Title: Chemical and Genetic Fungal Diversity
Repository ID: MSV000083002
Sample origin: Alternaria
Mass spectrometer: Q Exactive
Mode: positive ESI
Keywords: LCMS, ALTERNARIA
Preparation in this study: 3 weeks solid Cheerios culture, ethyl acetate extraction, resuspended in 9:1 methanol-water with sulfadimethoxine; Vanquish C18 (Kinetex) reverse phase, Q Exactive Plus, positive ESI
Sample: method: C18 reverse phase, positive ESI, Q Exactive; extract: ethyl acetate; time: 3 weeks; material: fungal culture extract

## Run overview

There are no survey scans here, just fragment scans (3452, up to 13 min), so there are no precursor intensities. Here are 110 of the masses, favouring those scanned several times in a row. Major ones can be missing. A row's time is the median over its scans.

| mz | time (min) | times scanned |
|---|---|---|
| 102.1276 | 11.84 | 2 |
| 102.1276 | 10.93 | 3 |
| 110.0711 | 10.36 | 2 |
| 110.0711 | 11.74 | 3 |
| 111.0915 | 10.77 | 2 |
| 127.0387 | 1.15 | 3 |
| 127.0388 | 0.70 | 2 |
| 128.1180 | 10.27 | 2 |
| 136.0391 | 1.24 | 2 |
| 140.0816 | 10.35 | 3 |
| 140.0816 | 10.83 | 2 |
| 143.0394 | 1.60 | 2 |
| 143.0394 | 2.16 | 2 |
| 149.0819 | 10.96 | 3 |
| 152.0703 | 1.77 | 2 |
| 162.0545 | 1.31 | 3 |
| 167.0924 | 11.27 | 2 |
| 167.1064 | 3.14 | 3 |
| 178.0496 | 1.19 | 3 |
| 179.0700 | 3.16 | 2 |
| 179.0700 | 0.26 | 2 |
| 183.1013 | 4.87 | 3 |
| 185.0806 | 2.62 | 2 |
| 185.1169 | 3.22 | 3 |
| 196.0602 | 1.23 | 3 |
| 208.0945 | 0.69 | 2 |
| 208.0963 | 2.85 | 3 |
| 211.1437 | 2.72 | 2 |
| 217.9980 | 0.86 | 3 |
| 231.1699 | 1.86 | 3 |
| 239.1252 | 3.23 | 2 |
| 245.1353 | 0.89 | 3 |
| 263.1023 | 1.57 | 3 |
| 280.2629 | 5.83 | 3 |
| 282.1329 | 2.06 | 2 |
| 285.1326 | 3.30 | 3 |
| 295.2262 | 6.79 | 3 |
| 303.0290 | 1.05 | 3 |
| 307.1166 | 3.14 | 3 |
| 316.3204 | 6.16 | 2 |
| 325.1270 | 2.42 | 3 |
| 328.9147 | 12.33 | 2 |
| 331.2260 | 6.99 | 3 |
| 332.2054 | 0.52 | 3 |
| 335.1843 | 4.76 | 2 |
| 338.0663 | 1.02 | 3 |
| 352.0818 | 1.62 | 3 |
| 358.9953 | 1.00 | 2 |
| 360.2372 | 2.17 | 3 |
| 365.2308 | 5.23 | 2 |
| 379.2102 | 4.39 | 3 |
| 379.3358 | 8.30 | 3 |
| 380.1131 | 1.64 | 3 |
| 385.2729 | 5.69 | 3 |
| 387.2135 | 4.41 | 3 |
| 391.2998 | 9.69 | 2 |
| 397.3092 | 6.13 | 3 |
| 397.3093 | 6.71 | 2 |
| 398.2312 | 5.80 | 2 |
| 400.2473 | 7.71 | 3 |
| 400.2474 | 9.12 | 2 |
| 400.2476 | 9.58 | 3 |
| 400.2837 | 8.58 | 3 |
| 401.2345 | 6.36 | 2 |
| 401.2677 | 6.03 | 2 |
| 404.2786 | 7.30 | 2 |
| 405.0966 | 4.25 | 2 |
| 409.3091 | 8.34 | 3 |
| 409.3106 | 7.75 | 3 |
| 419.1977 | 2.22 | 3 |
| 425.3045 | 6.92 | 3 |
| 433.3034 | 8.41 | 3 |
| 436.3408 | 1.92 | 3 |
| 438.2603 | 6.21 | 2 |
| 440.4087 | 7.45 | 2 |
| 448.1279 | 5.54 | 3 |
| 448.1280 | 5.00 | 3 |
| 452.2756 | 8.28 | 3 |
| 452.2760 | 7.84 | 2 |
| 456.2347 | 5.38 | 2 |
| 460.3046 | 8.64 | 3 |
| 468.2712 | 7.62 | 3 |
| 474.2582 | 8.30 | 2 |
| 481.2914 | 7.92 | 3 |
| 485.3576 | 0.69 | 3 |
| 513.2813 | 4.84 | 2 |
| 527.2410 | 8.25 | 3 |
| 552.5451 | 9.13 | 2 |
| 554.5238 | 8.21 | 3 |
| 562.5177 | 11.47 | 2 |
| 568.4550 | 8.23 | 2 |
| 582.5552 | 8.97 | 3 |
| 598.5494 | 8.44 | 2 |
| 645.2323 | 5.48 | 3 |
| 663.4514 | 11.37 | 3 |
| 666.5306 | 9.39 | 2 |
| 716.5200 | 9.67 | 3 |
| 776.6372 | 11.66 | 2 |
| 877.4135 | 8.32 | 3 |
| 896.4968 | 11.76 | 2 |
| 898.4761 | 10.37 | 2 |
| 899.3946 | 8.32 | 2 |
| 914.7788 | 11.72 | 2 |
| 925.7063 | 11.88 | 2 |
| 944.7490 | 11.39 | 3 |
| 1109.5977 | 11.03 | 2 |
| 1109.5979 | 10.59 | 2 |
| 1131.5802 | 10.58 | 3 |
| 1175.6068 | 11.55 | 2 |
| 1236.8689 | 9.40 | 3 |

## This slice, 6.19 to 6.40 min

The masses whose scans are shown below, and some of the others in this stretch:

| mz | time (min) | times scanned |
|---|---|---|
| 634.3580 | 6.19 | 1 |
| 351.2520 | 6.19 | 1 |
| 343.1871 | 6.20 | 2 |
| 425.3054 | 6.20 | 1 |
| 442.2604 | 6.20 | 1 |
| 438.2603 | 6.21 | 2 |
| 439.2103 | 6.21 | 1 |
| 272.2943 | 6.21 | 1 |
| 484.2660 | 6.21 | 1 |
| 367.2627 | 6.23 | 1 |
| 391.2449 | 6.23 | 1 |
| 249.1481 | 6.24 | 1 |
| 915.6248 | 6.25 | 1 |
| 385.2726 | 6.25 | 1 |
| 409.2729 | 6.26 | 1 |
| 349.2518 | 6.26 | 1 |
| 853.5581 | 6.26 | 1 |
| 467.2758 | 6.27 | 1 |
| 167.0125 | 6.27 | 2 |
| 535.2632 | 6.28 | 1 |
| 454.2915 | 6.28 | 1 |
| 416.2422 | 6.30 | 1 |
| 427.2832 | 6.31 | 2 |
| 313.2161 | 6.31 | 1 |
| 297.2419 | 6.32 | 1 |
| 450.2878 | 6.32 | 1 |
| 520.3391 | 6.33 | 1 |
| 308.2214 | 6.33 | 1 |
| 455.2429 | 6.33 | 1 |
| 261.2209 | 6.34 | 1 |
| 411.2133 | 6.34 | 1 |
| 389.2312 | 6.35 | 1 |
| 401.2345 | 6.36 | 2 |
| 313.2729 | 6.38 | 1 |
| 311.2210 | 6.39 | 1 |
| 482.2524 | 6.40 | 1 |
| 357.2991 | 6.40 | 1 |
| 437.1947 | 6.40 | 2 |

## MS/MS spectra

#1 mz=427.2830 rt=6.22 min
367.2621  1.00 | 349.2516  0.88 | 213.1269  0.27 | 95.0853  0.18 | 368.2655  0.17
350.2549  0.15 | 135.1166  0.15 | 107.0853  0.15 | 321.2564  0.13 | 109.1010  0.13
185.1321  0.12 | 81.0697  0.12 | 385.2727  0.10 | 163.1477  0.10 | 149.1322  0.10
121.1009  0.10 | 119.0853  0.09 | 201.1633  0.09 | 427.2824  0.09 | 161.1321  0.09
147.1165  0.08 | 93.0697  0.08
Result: The ion is C27H39O4+.
Assigned peaks:
- 427.2824 C27H39O4+ precursor
- 385.2727 C25H37O3+ (C2H2O lost)
- 367.2621 C25H35O2+ (C2H4O2 lost)
- 349.2516 C25H33O+ (C2H6O3 lost)
- 321.2564 C24H33+
- 213.1269 C15H17O+
- 201.1633 C15H21+
- 185.1321 C14H17+
- 163.1477 C12H19+
- 161.1321 C12H17+
- 149.1322 C11H17+
- 147.1165 C11H15+
- 135.1166 C10H15+
- 119.0853 C9H11+
- 109.1010 C8H13+
- 107.0853 C8H11+
- 95.0853 C7H11+
- 93.0697 C7H9+
- 81.0697 C6H9+

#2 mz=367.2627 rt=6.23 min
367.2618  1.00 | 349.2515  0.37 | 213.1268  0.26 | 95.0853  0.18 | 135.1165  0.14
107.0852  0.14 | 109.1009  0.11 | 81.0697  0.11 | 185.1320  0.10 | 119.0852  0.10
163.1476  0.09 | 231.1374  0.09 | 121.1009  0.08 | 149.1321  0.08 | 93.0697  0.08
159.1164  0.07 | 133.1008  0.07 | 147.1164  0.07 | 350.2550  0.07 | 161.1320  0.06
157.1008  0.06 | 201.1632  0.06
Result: The ion is C25H35O2+. Likely class: Prenol lipids.
Assigned peaks:
- 367.2618 C25H35O2+ precursor
- 349.2515 C25H33O+ (H2O lost)
- 231.1374 C15H19O2+
- 213.1268 C15H17O+
- 201.1632 C15H21+
- 185.1320 C14H17+
- 163.1476 C12H19+
- 161.1320 C12H17+
- 159.1164 C12H15+
- 157.1008 C12H13+
- 149.1321 C11H17+
- 147.1164 C11H15+
- 135.1165 C10H15+
- 133.1008 C10H13+
- 119.0852 C9H11+
- 109.1009 C8H13+
- 107.0852 C8H11+
- 95.0853 C7H11+
- 93.0697 C7H9+
- 81.0697 C6H9+

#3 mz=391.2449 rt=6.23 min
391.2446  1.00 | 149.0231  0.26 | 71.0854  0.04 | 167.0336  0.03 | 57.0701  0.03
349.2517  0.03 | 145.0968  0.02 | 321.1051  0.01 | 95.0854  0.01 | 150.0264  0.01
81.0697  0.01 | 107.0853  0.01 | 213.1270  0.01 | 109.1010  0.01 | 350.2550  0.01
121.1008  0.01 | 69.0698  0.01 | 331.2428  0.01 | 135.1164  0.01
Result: Ion formula probably C21H36NaO5+. A better scan would help confirm this.
Assigned peaks:
- 391.2446 C21H36NaO5+ precursor
- 167.0336 C8H7O4+
- 149.0231 C8H5O3+
- 95.0854 C7H11+
- 81.0697 C6H9+
- 71.0854 C5H11+
- 57.0701 C4H9+

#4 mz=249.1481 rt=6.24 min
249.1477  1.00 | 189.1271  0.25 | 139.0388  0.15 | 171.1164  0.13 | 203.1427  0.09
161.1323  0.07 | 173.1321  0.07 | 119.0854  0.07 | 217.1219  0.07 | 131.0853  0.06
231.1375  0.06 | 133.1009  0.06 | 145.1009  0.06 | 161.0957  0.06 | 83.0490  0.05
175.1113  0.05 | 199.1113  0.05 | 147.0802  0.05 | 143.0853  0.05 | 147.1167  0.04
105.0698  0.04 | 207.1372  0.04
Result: Ion C15H21O3+, likely [M+H]+ of C15H20O3; structure open.
Ranked candidates for C15H20O3 [M+H]+:
- CCC=C(C)C=C(C)c1oc(=O)cc(OC)c1C 28%
- CCC=C(C)C=C(C)c1cc(OC)c(C)c(=O)o1 18%
- CCC=C(C)C=C(C)c1oc(=O)c(C)c(O)c1C 13%
- COc1cc(C=CC(C)=CC(C)C)oc(=O)c1C 3%
- not listed 38%
Assigned peaks:
- 249.1477 C15H21O3+ precursor
- 231.1375 C15H19O2+ (H2O lost)
- 217.1219 C14H17O2+ (CH4O lost)
- 207.1372 C13H19O2+ (C2H2O lost)
- 203.1427 C14H19O+ (CH2O2 lost)
- 199.1113 C14H15O+
- 189.1271 C13H17O+ (C2H4O2 lost)
- 175.1113 C12H15O+ (C3H6O2 lost)
- 173.1321 C13H17+ (C2H4O3 lost)
- 171.1164 C13H15+ (C2H6O3 lost)
- 161.1323 C12H17+ (C3H4O3 lost)
- 161.0957 C11H13O+ (C4H8O2 lost)
- 147.1167 C11H15+
- 147.0802 C10H11O+
- 145.1009 C11H13+
- 143.0853 C11H11+
- 139.0388 C7H7O3+
- 133.1009 C10H13+
- 131.0853 C10H11+
- 119.0854 C9H11+
- 105.0698 C8H9+
- 83.0490 C5H7O+

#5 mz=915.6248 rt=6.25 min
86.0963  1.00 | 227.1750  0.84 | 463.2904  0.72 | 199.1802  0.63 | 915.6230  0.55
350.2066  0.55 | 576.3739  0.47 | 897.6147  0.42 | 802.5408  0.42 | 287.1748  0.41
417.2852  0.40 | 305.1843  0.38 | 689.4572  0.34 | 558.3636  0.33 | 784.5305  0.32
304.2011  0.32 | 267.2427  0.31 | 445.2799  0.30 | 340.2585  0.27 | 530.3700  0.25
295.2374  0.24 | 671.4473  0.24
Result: Ion formula probably C48H83N8O9+. A better scan would help confirm this.
Assigned peaks:
- 915.6230 C48H83N8O9+ precursor
- 897.6147 C48H81N8O8+ (H2O lost)
- 802.5408 C42H72N7O8+
- 784.5305 C42H70N7O7+
- 689.4572 C36H61N6O7+
- 671.4473 C36H59N6O6+
- 576.3739 C30H50N5O6+
- 530.3700 C29H48N5O4+
- 350.2066 C18H28N3O4+
- 340.2585 C18H34N3O3+
- 305.1843 C15H23N5O2+•
- 304.2011 C17H26N3O2+
- 295.2374 C17H31N2O2+
- 287.1748 C17H23N2O2+
- 267.2427 C16H31N2O+
- 227.1750 C12H23N2O2+
- 199.1802 C11H23N2O+
- 86.0963 C5H12N+

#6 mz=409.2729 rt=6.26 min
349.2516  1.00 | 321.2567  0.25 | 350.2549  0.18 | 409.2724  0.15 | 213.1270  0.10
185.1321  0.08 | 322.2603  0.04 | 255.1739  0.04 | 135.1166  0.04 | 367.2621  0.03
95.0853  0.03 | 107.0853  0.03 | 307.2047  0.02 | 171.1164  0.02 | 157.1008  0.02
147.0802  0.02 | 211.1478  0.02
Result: The ion is C27H37O3+.
Assigned peaks:
- 409.2724 C27H37O3+ precursor
- 349.2516 C25H33O+ (C2H4O2 lost)
- 321.2567 C24H33+ (C3H4O3 lost)
- 213.1270 C15H17O+
- 185.1321 C14H17+

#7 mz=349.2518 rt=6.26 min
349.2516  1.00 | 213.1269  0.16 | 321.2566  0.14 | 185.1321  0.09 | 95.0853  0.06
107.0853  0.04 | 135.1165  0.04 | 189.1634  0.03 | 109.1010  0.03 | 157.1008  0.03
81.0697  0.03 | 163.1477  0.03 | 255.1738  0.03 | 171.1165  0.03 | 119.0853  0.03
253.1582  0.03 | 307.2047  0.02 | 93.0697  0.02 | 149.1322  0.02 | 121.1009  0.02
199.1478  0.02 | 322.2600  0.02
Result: The ion is C25H33O+.
Assigned peaks:
- 349.2516 C25H33O+ precursor
- 321.2566 C24H33+ (CO lost)
- 307.2047 C22H27O+ (C3H6 lost)
- 255.1738 C18H23O+ (C7H10 lost)
- 253.1582 C18H21O+ (C7H12 lost)
- 213.1269 C15H17O+
- 199.1478 C15H19+
- 189.1634 C14H21+
- 185.1321 C14H17+
- 171.1165 C13H15+
- 163.1477 C12H19+
- 157.1008 C12H13+
- 149.1322 C11H17+
- 135.1165 C10H15+
- 119.0853 C9H11+
- 109.1010 C8H13+
- 107.0853 C8H11+
- 95.0853 C7H11+
- 93.0697 C7H9+
- 81.0697 C6H9+

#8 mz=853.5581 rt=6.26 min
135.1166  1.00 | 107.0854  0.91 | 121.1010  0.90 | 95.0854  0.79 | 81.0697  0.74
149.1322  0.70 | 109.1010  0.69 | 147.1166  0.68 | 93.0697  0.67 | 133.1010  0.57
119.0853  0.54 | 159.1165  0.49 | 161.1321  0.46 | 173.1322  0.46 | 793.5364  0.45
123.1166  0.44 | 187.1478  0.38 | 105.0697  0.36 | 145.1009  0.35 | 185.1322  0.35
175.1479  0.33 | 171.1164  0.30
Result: Ion formula probably C54H77O8+. This ion alone may not settle the call.
Assigned peaks:
- 793.5364 C52H73O6+ (C2H4O2 lost)
- 187.1478 C14H19+
- 185.1322 C14H17+
- 175.1479 C13H19+
- 173.1322 C13H17+
- 171.1164 C13H15+
- 161.1321 C12H17+
- 159.1165 C12H15+
- 149.1322 C11H17+
- 147.1166 C11H15+
- 145.1009 C11H13+
- 135.1166 C10H15+
- 133.1010 C10H13+
- 123.1166 C9H15+
- 119.0853 C9H11+
- 109.1010 C8H13+
- 107.0854 C8H11+
- 105.0697 C8H9+
- 95.0854 C7H11+
- 93.0697 C7H9+
- 81.0697 C6H9+

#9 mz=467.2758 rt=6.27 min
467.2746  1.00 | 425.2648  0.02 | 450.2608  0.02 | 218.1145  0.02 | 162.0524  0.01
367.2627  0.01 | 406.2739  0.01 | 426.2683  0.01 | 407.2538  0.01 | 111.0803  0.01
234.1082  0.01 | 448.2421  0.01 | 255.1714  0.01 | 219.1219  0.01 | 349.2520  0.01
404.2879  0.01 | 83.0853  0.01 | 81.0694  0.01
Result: The ion is C27H40NaO5+. A better scan would help confirm this.
Ranked candidates for C27H40O5 [M+Na]+:
- COC(=O)CCC(C)C1CCC2C3CCC4CC(OC(C)=O)CCC4(C)C3=CC(=O)C12C 10%
- not listed 90%
Assigned peaks:
- 467.2746 C27H40NaO5+ precursor
- 425.2648 C25H38NaO4+ (C2H2O lost)
- 407.2538 C25H36NaO3+ (C2H4O2 lost)
- 367.2627 C25H35O2+
- 349.2520 C25H33O+
- 255.1714 C16H24NaO+
- 219.1219 C10H19O5+
- 111.0803 C7H11O+
- 83.0853 C6H11+
- 81.0694 C6H9+

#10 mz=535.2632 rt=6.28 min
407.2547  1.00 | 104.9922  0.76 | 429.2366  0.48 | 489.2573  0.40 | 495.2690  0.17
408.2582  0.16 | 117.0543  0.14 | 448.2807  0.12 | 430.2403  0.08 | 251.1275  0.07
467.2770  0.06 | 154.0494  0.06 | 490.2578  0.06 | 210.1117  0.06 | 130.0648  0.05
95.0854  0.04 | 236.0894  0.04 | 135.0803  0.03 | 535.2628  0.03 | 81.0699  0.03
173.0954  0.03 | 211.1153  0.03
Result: Precursor loses CH2O2 to 489.2573. Small ions: 154.0494 C7H8NO3+, 117.0543 C5H9O3+. No formula scored well. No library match.

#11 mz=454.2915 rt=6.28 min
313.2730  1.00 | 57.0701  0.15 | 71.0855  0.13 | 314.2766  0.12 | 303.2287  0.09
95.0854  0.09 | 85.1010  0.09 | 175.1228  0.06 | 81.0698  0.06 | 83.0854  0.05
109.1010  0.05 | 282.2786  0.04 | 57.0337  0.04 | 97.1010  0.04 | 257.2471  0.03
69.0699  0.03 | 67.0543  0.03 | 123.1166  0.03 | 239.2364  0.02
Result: [M+H]+ of LPE 16:0, C21H44NO7P (rule-based lipid annotation).
Assigned peaks:
- 313.2730 C19H37O3+
- 282.2786 C18H36NO+
- 109.1010 C8H13+
- 95.0854 C7H11+
- 85.1010 C6H13+
- 83.0854 C6H11+
- 81.0698 C6H9+
- 71.0855 C5H11+
- 57.0701 C4H9+
- 57.0337 C3H5O+

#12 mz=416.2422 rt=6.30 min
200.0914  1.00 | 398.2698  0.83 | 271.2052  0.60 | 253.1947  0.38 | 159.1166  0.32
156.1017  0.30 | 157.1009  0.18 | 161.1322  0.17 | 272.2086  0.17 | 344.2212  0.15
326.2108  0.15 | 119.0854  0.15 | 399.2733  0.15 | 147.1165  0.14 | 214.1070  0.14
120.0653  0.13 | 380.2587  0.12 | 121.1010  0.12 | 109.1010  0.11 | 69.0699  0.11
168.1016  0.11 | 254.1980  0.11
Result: Ion C24H34NO5+, likely [M+H]+ of C24H33NO5; structure open.
Assigned peaks:
- 344.2212 C21H30NO3+ (C3H4O2 lost)
- 326.2108 C21H28NO2+ (C3H6O3 lost)
- 271.2052 C19H27O+
- 253.1947 C19H25+
- 214.1070 C10H16NO4+
- 200.0914 C9H14NO4+
- 168.1016 C9H14NO2+
- 161.1322 C12H17+
- 159.1166 C12H15+
- 157.1009 C12H13+
- 156.1017 C8H14NO2+
- 147.1165 C11H15+
- 120.0653 C4H10NO3+
- 119.0854 C9H11+
- 109.1010 C8H13+
- 69.0699 C5H9+

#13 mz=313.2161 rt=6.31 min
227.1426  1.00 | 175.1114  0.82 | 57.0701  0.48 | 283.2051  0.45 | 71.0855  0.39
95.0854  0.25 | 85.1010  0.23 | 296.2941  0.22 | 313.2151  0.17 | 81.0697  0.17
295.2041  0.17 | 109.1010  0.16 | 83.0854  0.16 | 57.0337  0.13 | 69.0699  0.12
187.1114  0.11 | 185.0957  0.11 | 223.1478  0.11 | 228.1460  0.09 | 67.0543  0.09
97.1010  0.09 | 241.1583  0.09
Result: The ion is C21H29O2+.
Assigned peaks:
- 313.2151 C21H29O2+ precursor
- 295.2041 C21H27O+ (H2O lost)
- 283.2051 C20H27O+ (CH2O lost)
- 241.1583 C17H21O+ (C4H8O lost)
- 227.1426 C16H19O+ (C5H10O lost)
- 223.1478 C17H19+ (C4H10O2 lost)
- 187.1114 C13H15O+
- 185.0957 C13H13O+
- 175.1114 C12H15O+
- 109.1010 C8H13+
- 97.1010 C7H13+
- 95.0854 C7H11+
- 85.1010 C6H13+
- 83.0854 C6H11+
- 81.0697 C6H9+
- 71.0855 C5H11+
- 69.0699 C5H9+
- 67.0543 C5H7+
- 57.0701 C4H9+
- 57.0337 C3H5O+

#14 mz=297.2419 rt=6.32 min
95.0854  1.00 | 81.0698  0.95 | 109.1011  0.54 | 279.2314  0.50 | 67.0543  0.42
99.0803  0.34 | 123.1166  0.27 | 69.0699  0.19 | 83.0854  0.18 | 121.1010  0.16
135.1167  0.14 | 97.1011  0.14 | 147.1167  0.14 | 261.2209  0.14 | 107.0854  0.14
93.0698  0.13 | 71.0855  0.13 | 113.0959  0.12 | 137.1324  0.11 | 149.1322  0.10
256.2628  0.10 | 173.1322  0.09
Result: The ion is C18H33O3+.
Assigned peaks:
- 279.2314 C18H31O2+ (H2O lost)
- 261.2209 C18H29O+ (2 H2O lost)
- 149.1322 C11H17+
- 147.1167 C11H15+
- 137.1324 C10H17+
- 135.1167 C10H15+
- 123.1166 C9H15+
- 113.0959 C7H13O+
- 109.1011 C8H13+
- 107.0854 C8H11+
- 99.0803 C6H11O+
- 97.1011 C7H13+
- 95.0854 C7H11+
- 93.0698 C7H9+
- 83.0854 C6H11+
- 81.0698 C6H9+
- 71.0855 C5H11+
- 69.0699 C5H9+
- 67.0543 C5H7+

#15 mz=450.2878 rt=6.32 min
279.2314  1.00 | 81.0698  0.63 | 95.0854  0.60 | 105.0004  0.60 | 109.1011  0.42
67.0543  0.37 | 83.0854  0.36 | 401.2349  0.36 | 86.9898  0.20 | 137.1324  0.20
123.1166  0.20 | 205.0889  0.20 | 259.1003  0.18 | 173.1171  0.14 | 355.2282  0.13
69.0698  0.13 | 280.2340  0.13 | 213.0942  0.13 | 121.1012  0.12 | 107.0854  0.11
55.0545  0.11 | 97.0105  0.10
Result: Ion C22H44NO6S+, likely [M+NH4]+ of C22H40O6S; structure open.
Assigned peaks:
- 401.2349 C21H37O5S+
- 279.2314 C18H31O2+
- 213.0942 C11H17O2S+
- 205.0889 C9H17O3S+
- 173.1171 C9H17O3+
- 137.1324 C10H17+
- 123.1166 C9H15+
- 109.1011 C8H13+
- 107.0854 C8H11+
- 105.0004 C3H5O2S+
- 97.0105 C5H5S+
- 95.0854 C7H11+
- 86.9898 C3H3OS+
- 83.0854 C6H11+
- 81.0698 C6H9+
- 69.0698 C5H9+
- 67.0543 C5H7+
- 55.0545 C4H7+

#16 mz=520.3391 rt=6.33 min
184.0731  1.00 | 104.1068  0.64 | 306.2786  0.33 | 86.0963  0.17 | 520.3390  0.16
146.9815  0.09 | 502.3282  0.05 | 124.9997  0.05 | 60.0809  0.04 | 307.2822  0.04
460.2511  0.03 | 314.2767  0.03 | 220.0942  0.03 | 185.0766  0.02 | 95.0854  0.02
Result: Ion C26H51NO7P+, likely [M+H]+ of C26H50NO7P; structure open.
Assigned peaks:
- 520.3390 C26H51NO7P+ precursor
- 502.3282 C26H49NO6P+ (H2O lost)
- 306.2786 C20H36NO+
- 184.0731 C5H15NO4P+
- 124.9997 C2H6O4P+
- 104.1068 C5H14NO+
- 86.0963 C5H12N+
- 60.0809 C3H10N+

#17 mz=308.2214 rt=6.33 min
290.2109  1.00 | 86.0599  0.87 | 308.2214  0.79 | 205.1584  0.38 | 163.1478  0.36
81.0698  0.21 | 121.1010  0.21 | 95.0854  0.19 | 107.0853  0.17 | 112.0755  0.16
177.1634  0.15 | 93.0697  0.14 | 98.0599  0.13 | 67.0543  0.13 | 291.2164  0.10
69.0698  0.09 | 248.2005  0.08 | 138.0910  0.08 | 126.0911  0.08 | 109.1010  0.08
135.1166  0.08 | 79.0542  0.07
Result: The ion is C18H30NO3+.
Assigned peaks:
- 308.2214 C18H30NO3+ precursor
- 290.2109 C18H28NO2+ (H2O lost)
- 248.2005 C16H26NO+ (C2H4O2 lost)
- 205.1584 C14H21O+
- 177.1634 C13H21+
- 163.1478 C12H19+
- 138.0910 C8H12NO+
- 135.1166 C10H15+
- 126.0911 C7H12NO+
- 112.0755 C6H10NO+
- 109.1010 C8H13+
- 107.0853 C8H11+
- 98.0599 C5H8NO+
- 95.0854 C7H11+
- 93.0697 C7H9+
- 86.0599 C4H8NO+
- 81.0698 C6H9+
- 79.0542 C6H7+
- 69.0698 C5H9+
- 67.0543 C5H7+

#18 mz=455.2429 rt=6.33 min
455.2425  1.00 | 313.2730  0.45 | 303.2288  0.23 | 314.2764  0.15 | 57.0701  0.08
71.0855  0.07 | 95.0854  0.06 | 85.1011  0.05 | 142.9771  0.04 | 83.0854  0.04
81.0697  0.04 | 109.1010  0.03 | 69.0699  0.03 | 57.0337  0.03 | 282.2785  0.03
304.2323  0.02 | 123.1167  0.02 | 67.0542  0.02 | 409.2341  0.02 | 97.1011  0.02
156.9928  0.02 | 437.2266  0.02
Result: Comes out with scan 15, and together they fit one molecule, C22H40O6S, as [M+NH4]+ there and [M+Na]+ here. The ion is then C22H40NaO6S+.
Assigned peaks:
- 455.2425 C22H40NaO6S+ precursor
- 313.2730 C19H37O3+
- 303.2288 C18H32NaO2+
- 142.9771 C3H4NaO3S+
- 123.1167 C9H15+
- 109.1010 C8H13+
- 95.0854 C7H11+
- 85.1011 C6H13+
- 83.0854 C6H11+
- 81.0697 C6H9+
- 71.0855 C5H11+
- 69.0699 C5H9+
- 67.0542 C5H7+
- 57.0701 C4H9+
- 57.0337 C3H5O+

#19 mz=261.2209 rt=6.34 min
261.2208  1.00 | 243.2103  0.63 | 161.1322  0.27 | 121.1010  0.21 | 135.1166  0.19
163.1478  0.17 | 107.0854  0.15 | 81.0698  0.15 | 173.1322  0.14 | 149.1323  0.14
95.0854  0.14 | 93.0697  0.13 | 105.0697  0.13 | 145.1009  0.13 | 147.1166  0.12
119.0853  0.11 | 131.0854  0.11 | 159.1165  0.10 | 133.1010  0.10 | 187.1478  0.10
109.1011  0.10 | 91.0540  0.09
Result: A weak lead: FA 18:3, C18H30O2, [M+H-H2O]+.
Assigned peaks:
- 261.2208 C18H29O+ precursor
- 243.2103 C18H27+ (H2O lost)
- 187.1478 C14H19+ (C4H10O lost)
- 173.1322 C13H17+ (C5H12O lost)
- 163.1478 C12H19+ (C6H10O lost)
- 161.1322 C12H17+
- 159.1165 C12H15+
- 149.1323 C11H17+
- 147.1166 C11H15+
- 145.1009 C11H13+
- 135.1166 C10H15+
- 133.1010 C10H13+
- 131.0854 C10H11+
- 119.0853 C9H11+
- 109.1011 C8H13+
- 107.0854 C8H11+
- 105.0697 C8H9+
- 95.0854 C7H11+
- 93.0697 C7H9+
- 91.0540 C7H7+
- 81.0698 C6H9+

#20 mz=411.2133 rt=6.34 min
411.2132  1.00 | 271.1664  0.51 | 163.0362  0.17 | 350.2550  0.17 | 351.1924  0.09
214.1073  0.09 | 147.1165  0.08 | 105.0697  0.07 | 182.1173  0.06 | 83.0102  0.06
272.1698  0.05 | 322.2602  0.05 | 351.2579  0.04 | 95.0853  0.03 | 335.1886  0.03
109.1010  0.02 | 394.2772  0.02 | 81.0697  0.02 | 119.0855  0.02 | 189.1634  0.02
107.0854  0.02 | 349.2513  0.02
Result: Ion C23H32NaO5+, likely [M+Na]+ of C23H32O5; structure open.
Ranked candidates for C23H32O5 [M+Na]+:
- Tricycloalternarene b, CC(=O)OCC(C)=CCCC(C)C1=CCC2(C)OC3=C(CC12)C(=O)C(O)CC3 11%
- not listed 89%
Assigned peaks:
- 411.2132 C23H32NaO5+ precursor
- 351.1924 C21H28NaO3+ (C2H4O2 lost)
- 271.1664 C16H24NaO2+
- 189.1634 C14H21+
- 163.0362 C7H8NaO3+
- 147.1165 C11H15+
- 119.0855 C9H11+
- 109.1010 C8H13+
- 105.0697 C8H9+
- 95.0853 C7H11+
- 83.0102 C2H4NaO2+
- 81.0697 C6H9+

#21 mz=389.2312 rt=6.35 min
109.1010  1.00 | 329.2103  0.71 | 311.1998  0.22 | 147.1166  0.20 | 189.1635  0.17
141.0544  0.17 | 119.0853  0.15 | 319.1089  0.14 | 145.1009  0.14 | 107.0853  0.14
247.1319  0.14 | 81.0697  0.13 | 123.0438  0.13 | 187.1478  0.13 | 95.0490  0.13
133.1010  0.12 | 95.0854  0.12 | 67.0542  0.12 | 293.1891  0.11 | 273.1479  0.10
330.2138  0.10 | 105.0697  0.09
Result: Comes out with scan 20, and the two masses fit one molecule, C23H32O5, as [M+Na]+ there and [M+H]+ here. So this ion is probably C23H33O5+.
Ranked candidates for C23H32O5 [M+H]+:
- Tricycloalternarene b, CC(=O)OCC(C)=CCCC(C)C1=CCC2(C)OC3=C(CC12)C(=O)C(O)CC3 11%
- CC(=O)OC(C)(C)C=CCC(C)C1=CCC2(C)OC3=C(CC12)C(=O)C(O)CC3 (in silico) 4%
- CC(=O)OCC(C)=CCCC(C)C1=CCC2(C)OC3=C(CC12)C(=O)CCC3O (in silico) 4%
- not listed 81%
Assigned peaks:
- 329.2103 C21H29O3+ (C2H4O2 lost)
- 311.1998 C21H27O2+ (C2H6O3 lost)
- 293.1891 C21H25O+
- 273.1479 C17H21O3+
- 247.1319 C15H19O3+
- 189.1635 C14H21+
- 187.1478 C14H19+
- 147.1166 C11H15+
- 145.1009 C11H13+
- 141.0544 C7H9O3+
- 133.1010 C10H13+
- 123.0438 C7H7O2+
- 119.0853 C9H11+
- 109.1010 C8H13+
- 107.0853 C8H11+
- 105.0697 C8H9+
- 95.0854 C7H11+
- 95.0490 C6H7O+
- 81.0697 C6H9+
- 67.0542 C5H7+

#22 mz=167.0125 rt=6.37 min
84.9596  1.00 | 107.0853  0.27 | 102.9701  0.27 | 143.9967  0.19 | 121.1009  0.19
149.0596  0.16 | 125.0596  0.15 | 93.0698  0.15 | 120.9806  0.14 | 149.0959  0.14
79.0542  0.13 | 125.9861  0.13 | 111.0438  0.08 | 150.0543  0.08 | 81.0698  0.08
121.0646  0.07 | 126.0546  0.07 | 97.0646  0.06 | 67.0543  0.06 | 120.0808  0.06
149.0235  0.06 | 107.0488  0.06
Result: Probably not a sample metabolite as such: calcium adduct ion, CaC5H7N2O2+.

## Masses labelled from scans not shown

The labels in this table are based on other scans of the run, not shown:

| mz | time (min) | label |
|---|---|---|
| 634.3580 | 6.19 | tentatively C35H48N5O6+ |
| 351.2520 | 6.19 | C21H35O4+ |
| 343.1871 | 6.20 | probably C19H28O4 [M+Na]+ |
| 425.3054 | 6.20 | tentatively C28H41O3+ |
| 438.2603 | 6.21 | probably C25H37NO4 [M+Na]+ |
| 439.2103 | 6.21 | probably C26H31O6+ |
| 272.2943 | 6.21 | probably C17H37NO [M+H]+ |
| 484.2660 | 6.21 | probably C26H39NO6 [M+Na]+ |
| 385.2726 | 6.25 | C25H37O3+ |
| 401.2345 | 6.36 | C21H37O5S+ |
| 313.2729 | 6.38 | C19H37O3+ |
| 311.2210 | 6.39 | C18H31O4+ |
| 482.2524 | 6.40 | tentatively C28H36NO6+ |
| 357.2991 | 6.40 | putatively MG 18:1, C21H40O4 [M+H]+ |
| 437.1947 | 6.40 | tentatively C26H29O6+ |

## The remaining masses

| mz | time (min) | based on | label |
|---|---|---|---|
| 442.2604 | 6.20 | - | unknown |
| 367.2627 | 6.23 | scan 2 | C25H35O2+ |
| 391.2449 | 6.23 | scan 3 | tentatively C21H36NaO5+ |
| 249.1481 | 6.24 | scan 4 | probably C15H20O3 [M+H]+ |
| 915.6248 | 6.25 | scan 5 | tentatively C48H83N8O9+ |
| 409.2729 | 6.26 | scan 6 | C27H37O3+ |
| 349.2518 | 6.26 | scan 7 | C25H33O+ |
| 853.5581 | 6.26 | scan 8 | tentatively C54H77O8+ |
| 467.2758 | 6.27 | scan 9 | probably C27H40NaO5+ |
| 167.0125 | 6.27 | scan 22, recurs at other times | probably a calcium adduct ion (perhaps background, or a peak's tail) |
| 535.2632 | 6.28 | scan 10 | unknown |
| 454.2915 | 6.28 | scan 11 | LPE 16:0, C21H44NO7P [M+H]+ |
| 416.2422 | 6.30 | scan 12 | probably C24H33NO5 [M+H]+ |
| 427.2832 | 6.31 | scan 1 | C27H39O4+ |
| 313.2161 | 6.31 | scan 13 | C21H29O2+ |
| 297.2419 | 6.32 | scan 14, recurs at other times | C18H33O3+ (perhaps background, or a peak's tail) |
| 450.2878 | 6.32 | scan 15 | probably C22H40O6S [M+NH4]+ |
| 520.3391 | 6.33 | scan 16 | probably C26H50NO7P [M+H]+ |
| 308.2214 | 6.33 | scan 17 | C18H30NO3+ |
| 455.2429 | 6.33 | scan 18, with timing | probably [M+Na]+ of the molecule that gives 450.2878 (C22H40O6S) |
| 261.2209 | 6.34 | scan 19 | tentatively FA 18:3, C18H30O2 [M+H-H2O]+ |
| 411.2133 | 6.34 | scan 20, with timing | probably [M+Na]+ of the molecule that gives 389.2312 (C23H32O5) |
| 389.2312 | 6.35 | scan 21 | probably C23H32O5 [M+H]+ |

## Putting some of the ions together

- At 6.32 min, 2 masses probably come from one molecule, C22H40O6S: 450.2878 [M+NH4]+ and 455.2429 [M+Na]+.
- At 6.35 min, 2 masses probably come from one molecule, C23H32O5: 389.2312 [M+H]+ and 411.2133 [M+Na]+.